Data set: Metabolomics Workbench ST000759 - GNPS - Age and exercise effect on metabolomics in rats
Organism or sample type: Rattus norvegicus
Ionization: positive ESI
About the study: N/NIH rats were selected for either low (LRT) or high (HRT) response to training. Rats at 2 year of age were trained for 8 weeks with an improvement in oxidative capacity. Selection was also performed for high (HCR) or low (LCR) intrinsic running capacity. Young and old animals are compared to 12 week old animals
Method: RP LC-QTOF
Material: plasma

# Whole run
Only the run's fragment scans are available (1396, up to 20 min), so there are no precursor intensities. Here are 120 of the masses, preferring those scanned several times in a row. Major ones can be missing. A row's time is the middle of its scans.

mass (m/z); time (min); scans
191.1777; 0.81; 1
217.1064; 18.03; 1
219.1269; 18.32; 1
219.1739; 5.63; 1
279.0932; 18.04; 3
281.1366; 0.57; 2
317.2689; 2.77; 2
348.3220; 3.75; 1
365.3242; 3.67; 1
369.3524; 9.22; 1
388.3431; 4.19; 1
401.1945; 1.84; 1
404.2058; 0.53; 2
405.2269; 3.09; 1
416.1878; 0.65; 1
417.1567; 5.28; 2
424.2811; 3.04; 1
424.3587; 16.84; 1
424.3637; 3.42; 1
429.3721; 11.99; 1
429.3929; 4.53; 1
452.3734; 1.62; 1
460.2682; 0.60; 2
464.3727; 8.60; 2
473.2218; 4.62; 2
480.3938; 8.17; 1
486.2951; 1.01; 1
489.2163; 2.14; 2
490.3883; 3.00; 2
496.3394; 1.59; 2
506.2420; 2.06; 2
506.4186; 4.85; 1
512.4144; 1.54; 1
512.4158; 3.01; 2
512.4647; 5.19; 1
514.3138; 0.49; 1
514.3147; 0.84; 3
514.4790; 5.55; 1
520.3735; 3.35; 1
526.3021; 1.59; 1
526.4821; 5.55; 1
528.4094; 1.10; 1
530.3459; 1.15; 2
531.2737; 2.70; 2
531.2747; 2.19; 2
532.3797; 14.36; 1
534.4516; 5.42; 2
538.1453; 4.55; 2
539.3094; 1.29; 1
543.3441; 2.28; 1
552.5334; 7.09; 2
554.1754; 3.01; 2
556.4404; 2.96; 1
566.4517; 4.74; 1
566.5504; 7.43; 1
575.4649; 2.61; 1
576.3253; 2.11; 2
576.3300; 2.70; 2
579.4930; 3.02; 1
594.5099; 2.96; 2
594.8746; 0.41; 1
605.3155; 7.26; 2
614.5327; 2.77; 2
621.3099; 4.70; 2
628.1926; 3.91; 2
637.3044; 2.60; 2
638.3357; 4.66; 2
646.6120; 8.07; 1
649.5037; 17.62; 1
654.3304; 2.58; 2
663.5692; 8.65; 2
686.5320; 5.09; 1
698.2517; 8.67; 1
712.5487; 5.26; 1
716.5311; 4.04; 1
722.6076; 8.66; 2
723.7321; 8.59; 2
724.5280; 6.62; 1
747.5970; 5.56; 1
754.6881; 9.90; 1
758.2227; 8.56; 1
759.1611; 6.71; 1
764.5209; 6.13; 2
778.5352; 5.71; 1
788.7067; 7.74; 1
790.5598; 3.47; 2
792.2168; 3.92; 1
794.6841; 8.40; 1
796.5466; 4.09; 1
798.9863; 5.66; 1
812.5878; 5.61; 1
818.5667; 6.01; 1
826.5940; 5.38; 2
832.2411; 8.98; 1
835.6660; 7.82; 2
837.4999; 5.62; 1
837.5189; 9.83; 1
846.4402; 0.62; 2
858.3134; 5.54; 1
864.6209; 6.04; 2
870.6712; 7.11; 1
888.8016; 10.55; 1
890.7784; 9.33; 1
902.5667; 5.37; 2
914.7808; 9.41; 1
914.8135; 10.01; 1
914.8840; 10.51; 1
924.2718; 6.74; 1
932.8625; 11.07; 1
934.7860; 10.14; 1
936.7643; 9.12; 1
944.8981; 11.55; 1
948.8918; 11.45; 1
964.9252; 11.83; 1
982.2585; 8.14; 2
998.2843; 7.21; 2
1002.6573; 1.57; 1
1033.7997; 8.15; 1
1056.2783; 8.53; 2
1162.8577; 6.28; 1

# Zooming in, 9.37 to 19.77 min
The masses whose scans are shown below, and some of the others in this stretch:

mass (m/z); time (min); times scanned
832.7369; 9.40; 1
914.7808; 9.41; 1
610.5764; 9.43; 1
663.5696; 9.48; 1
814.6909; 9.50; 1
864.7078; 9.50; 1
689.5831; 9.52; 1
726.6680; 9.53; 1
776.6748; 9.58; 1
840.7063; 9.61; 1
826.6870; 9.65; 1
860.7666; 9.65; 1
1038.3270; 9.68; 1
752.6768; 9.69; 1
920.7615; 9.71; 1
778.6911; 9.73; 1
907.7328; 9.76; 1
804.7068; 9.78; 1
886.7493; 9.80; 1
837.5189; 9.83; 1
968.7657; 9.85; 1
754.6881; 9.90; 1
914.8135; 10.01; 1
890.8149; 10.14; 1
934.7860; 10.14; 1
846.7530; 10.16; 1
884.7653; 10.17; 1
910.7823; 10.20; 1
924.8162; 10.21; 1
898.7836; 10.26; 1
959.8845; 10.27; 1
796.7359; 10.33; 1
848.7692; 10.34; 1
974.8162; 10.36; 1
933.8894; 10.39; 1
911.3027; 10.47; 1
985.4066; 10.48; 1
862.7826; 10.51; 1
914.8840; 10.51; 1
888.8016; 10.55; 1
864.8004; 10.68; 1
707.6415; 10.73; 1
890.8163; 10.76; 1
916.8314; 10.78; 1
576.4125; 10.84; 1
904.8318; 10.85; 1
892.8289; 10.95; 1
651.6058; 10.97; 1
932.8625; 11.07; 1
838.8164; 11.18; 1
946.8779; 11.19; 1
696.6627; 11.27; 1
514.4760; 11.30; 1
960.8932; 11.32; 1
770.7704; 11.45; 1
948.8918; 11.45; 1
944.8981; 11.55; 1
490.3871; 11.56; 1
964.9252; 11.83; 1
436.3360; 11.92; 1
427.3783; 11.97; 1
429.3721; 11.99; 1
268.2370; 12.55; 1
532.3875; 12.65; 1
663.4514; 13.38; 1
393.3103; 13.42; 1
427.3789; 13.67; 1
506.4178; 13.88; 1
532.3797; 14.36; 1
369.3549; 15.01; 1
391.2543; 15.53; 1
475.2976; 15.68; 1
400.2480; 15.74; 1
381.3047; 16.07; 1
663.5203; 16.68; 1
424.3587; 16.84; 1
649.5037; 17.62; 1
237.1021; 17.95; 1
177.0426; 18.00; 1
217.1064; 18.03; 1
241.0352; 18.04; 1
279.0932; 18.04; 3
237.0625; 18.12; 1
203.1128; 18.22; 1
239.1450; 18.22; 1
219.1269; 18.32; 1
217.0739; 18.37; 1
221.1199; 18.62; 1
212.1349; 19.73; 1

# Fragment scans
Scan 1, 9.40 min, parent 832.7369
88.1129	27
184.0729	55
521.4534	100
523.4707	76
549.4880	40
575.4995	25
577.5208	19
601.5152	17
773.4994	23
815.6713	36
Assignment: The ion is best explained as C52H98NO6+.
Annotated peaks: 577.5208 C37H69O4+ | 549.4880 C35H65O4+ | 523.4707 C33H63O4+ | 88.1129 C5H14N+

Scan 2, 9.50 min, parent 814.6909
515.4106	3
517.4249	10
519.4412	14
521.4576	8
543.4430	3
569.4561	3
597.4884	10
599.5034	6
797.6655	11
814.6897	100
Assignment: [M+NH4]+ of TG 48:5, C51H88O6 (rule-based lipid annotation). Only the total of carbons and double bonds is known.
Annotated peaks: 814.6897 C51H92NO6+ precursor | 797.6655 C51H89O6+ (NH3 lost) | 599.5034 C39H67O4+ | 597.4884 C39H65O4+ | 569.4561 C37H61O4+ | 543.4430 C35H59O4+ | 521.4576 C33H61O4+ | 519.4412 C33H59O4+ | 517.4249 C33H57O4+ | 515.4106 C33H55O4+

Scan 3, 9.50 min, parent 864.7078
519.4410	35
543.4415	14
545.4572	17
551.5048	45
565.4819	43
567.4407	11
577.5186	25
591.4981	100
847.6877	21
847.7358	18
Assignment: Best ion formula, uncertain: C55H94NO6+.
Annotated peaks: 847.6877 C55H91O6+ (NH3 lost) | 591.4981 C37H67O5+ | 577.5186 C37H69O4+ | 567.4407 C37H59O4+ | 565.4819 C35H65O5+ | 551.5048 C35H67O4+ | 545.4572 C35H61O4+ | 543.4415 C35H59O4+ | 519.4410 C33H59O4+

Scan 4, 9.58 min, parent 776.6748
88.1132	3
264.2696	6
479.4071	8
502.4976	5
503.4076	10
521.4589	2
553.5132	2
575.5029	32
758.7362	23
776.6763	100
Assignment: Lipid: TG 45:3 (C48H86O6, [M+NH4]+). Only the total of carbons and double bonds is known.
Annotated peaks: 776.6763 C48H90NO6+ precursor | 575.5029 C37H67O4+ | 521.4589 C33H61O4+ | 503.4076 C32H55O4+ | 502.4976 C34H64NO+ | 264.2696 C18H34N+ | 88.1132 C5H14N+

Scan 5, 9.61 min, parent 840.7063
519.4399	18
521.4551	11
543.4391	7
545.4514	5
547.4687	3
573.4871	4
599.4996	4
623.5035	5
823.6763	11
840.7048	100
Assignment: The ion is C53H94NO6+. (p = 0.96). Likely class: Glycerolipids.
Annotated peaks: 840.7048 C53H94NO6+ precursor | 623.5035 C41H67O4+ | 573.4871 C37H65O4+ | 543.4391 C35H59O4+ | 521.4551 C33H61O4+ | 519.4399 C33H59O4+

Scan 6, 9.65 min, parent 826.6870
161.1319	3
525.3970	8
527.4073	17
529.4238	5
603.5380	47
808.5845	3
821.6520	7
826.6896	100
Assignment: Best ion formula, uncertain: C52H92NO6+.
Annotated peaks: 826.6896 C52H92NO6+ precursor | 603.5380 C39H71O4+ | 529.4238 C34H57O4+ | 527.4073 C34H55O4+ | 525.3970 C34H53O4+ | 161.1319 C12H17+

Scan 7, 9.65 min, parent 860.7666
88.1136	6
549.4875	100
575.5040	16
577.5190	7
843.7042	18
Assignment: C54H102NO6+; most likely C54H98O6 as [M+NH4]+. No structure assigned. (p = 0.95). Likely class: Glycerolipids.
Annotated peaks: 577.5190 C37H69O4+ | 575.5040 C37H67O4+ | 549.4875 C35H65O4+

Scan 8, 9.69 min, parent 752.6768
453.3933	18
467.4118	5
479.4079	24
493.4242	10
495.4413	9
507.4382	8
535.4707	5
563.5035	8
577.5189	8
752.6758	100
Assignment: The ion is C46H90NO6+. (p = 1.00). Likely class: Glycerolipids.
Annotated peaks: 752.6758 C46H90NO6+ precursor | 577.5189 C37H69O4+ | 563.5035 C36H67O4+ | 535.4707 C34H63O4+ | 495.4413 C31H59O4+ | 493.4242 C31H57O4+ | 479.4079 C30H55O4+ | 467.4118 C29H55O4+ | 453.3933 C28H53O4+

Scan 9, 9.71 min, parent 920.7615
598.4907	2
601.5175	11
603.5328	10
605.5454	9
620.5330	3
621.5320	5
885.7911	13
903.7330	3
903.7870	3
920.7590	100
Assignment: Best ion formula, uncertain: C59H100NO6+. What was isolated is the M+2 isotope of that ion.

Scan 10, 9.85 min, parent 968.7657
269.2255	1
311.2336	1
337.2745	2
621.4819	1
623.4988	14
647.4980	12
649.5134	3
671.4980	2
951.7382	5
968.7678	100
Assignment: Best ion formula, uncertain: C63H102NO6+. This scan alone may not settle the call.

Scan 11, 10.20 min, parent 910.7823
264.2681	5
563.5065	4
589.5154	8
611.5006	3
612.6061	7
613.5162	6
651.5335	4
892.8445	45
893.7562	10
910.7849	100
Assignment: The ion is C58H104NO6+.

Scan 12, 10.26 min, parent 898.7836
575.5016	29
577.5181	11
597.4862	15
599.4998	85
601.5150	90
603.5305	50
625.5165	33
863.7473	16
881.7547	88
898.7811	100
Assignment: The ion is C57H104NO6+.

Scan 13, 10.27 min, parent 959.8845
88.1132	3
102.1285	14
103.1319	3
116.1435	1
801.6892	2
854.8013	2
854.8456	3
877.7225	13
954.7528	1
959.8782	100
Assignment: By mass alone: 116.1435 C7H18N+, 102.1285 C6H16N+, 88.1132 C5H14N+.

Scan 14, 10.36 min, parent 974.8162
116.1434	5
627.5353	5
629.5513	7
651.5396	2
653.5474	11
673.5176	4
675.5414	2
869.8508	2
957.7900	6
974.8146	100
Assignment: The ion is C63H108NO6+. (p = 0.98). Likely class: Glycerolipids.
Annotated peaks: 974.8146 C63H108NO6+ precursor | 957.7900 C63H105O6+ (NH3 lost) | 675.5414 C41H73NO6+• | 673.5176 C45H69O4+ | 651.5396 C43H71O4+ | 629.5513 C41H73O4+ | 627.5353 C41H71O4+

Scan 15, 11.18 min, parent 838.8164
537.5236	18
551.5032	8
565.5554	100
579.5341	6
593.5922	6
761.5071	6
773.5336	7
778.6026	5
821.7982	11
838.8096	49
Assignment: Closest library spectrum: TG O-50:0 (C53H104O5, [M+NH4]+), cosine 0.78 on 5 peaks; too weak to name it.

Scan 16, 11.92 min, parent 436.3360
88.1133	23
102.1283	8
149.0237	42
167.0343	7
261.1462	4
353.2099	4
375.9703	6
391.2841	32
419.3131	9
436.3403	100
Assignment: Losses from the precursor: NH3 to 419.3131. By mass alone: 102.1283 C6H16N+, 88.1133 C5H14N+.

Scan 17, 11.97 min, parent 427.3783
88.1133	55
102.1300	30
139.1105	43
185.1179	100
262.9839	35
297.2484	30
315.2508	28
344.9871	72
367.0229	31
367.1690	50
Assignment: Best ion formula, uncertain: C26H51O4+.

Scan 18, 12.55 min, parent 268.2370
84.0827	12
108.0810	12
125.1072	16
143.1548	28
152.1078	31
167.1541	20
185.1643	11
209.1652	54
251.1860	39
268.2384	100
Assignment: Losses from the precursor: C3H9N to 209.1652. By mass alone: 143.1548 C8H19N2+, 125.1072 C7H13N2+, 108.0810 C7H10N+.

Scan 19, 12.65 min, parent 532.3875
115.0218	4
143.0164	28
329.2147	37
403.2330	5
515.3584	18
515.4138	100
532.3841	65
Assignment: Best ion formula, uncertain: C28H54NO8+.

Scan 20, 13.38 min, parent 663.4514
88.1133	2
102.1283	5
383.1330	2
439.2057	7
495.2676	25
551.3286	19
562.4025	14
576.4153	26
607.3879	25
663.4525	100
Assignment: The ion is C42H64O4P+.

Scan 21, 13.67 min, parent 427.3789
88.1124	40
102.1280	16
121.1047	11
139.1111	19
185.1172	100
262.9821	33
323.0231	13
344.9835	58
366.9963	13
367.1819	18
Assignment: By mass alone: 102.1280 C6H16N+, 88.1124 C5H14N+.

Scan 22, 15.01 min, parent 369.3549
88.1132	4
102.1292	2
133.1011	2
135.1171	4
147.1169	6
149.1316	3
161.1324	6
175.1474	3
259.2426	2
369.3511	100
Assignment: By mass alone: 161.1324 C12H17+, 147.1169 C11H15+, 135.1171 C10H15+, 133.1011 C10H13+, 88.1132 C5H14N+.

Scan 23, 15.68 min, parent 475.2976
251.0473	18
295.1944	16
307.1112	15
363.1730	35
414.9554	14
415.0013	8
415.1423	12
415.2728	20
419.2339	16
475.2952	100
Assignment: Best ion formula, uncertain: C28H44O4P+. This spectrum alone may not be enough to confirm it. (p = 0.56).
Annotated peaks: 475.2952 C28H44O4P+ precursor | 419.2339 C24H36O4P+ (C4H8 lost) | 363.1730 C20H28O4P+ | 307.1112 C16H20O4P+ | 251.0473 C12H12O4P+
Ranked candidates for C28H43O4P [M+H]+: 19% bis(2,4-ditert-butylphenyl) hydrogen phosphate, CC(C)(C)c1ccc(OP(=O)(O)Oc2ccc(C(C)(C)C)cc2C(C)(C)C)c(C(C)(C)C)c1 | 3% bis(3,5-ditert-butyl-4-hydroxyphenyl)phosphinic acid, CC(C)(C)c1cc(P(=O)(O)c2cc(C(C)(C)C)c(O)c(C(C)(C)C)c2)cc(C(C)(C)C)c1O | 3% CC(C)(C)c1cc(-c2cc(C(C)(C)C)cc(C(C)(C)C)c2OP(O)O)c(O)c(C(C)(C)C)c1 | 3% bis(3,5-ditert-butylphenyl) hydrogen phosphate, CC(C)(C)c1cc(OP(=O)(O)Oc2cc(C(C)(C)C)cc(C(C)(C)C)c2)cc(C(C)(C)C)c1 | 72% not listed

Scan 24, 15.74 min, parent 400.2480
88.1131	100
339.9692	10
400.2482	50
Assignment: By mass alone: 88.1131 C5H14N+. Formula candidates: C24H34NO4+, score 0.50.

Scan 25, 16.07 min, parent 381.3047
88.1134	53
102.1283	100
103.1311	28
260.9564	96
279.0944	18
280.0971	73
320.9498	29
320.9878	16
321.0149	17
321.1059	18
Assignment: By mass alone: 102.1283 C6H16N+, 88.1134 C5H14N+.

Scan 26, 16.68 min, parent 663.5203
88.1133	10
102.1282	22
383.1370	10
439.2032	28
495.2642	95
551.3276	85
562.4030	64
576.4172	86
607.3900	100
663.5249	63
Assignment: By mass alone: 102.1282 C6H16N+, 88.1133 C5H14N+.

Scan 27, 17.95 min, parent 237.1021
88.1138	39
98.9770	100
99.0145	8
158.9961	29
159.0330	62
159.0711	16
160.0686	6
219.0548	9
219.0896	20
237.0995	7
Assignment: Likely metal adduct ion. (p = 0.64)

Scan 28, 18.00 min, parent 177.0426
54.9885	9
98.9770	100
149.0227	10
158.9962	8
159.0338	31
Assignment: Likely metal adduct ion. (p = 0.84)

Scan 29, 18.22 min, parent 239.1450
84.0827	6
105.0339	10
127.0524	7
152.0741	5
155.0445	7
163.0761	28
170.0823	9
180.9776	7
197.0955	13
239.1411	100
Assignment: No confident match or formula.

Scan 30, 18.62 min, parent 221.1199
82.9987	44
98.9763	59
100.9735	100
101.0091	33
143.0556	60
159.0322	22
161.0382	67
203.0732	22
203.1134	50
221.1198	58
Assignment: No confident match or formula.

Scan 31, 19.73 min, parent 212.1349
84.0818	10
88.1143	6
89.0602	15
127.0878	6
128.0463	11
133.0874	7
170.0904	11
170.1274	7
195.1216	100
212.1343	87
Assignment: Not annotated.

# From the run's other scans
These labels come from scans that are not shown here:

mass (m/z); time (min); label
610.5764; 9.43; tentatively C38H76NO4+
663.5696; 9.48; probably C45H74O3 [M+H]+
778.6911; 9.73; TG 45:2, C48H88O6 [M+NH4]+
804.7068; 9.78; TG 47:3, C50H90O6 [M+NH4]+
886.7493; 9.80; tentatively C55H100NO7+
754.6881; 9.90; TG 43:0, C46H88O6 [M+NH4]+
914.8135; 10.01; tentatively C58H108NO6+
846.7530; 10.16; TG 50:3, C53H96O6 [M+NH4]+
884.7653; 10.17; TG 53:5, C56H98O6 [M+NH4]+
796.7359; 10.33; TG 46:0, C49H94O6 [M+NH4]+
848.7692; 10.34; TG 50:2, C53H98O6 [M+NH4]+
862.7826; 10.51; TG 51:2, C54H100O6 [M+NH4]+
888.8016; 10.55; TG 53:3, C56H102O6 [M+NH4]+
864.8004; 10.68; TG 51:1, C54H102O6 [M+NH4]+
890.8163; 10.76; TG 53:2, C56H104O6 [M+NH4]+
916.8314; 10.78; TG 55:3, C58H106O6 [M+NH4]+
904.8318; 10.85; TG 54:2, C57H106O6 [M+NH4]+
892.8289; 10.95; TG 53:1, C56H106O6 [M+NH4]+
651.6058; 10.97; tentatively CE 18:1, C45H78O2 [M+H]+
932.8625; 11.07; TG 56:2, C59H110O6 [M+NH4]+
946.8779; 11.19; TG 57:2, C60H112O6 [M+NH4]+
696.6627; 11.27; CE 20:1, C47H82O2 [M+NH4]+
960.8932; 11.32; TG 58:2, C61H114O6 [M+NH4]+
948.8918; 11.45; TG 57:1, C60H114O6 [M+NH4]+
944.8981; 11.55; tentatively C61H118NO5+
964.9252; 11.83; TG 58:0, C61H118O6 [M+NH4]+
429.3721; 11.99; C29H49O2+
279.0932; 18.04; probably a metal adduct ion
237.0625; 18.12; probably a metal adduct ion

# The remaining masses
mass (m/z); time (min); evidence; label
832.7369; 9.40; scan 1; C52H98NO6+
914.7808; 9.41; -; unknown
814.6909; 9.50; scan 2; TG 48:5, C51H88O6 [M+NH4]+
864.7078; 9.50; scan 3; tentatively C55H94NO6+
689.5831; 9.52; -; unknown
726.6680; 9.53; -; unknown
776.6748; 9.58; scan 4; TG 45:3, C48H86O6 [M+NH4]+
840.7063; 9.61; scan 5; C53H94NO6+
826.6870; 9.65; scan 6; tentatively C52H92NO6+
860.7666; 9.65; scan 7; probably C54H98O6 [M+NH4]+
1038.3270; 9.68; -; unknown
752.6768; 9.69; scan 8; C46H90NO6+
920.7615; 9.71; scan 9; perhaps an isotope peak of C59H100NO6+
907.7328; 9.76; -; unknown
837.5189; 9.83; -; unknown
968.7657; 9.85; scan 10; tentatively C63H102NO6+
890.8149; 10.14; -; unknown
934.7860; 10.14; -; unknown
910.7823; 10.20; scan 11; probably C58H104NO6+
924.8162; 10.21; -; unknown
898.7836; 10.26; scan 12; probably C57H104NO6+
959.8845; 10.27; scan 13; unknown
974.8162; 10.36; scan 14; C63H108NO6+
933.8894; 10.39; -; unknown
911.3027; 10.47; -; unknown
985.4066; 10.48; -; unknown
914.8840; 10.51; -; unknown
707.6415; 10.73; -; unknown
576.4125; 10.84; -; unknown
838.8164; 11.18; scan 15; unknown
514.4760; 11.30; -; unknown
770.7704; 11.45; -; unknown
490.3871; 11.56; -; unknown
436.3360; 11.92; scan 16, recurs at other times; unknown (perhaps background, or a peak's tail)
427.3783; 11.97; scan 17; tentatively C26H51O4+
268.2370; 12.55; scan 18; unknown
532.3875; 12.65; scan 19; tentatively C28H54NO8+
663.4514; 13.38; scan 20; probably C42H64O4P+
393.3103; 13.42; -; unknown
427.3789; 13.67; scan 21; unknown
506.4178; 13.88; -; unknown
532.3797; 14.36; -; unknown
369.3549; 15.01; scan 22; unknown
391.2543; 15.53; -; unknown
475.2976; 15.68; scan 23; tentatively C28H44O4P+
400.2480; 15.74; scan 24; unknown
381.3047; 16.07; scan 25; unknown
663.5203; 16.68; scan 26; unknown
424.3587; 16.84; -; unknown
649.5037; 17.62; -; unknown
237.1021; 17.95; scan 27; probably a metal adduct ion
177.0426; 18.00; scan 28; probably a metal adduct ion
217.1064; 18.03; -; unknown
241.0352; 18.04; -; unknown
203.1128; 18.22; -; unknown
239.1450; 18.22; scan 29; unknown
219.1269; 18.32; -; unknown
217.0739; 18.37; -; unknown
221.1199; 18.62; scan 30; unknown
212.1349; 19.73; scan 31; unknown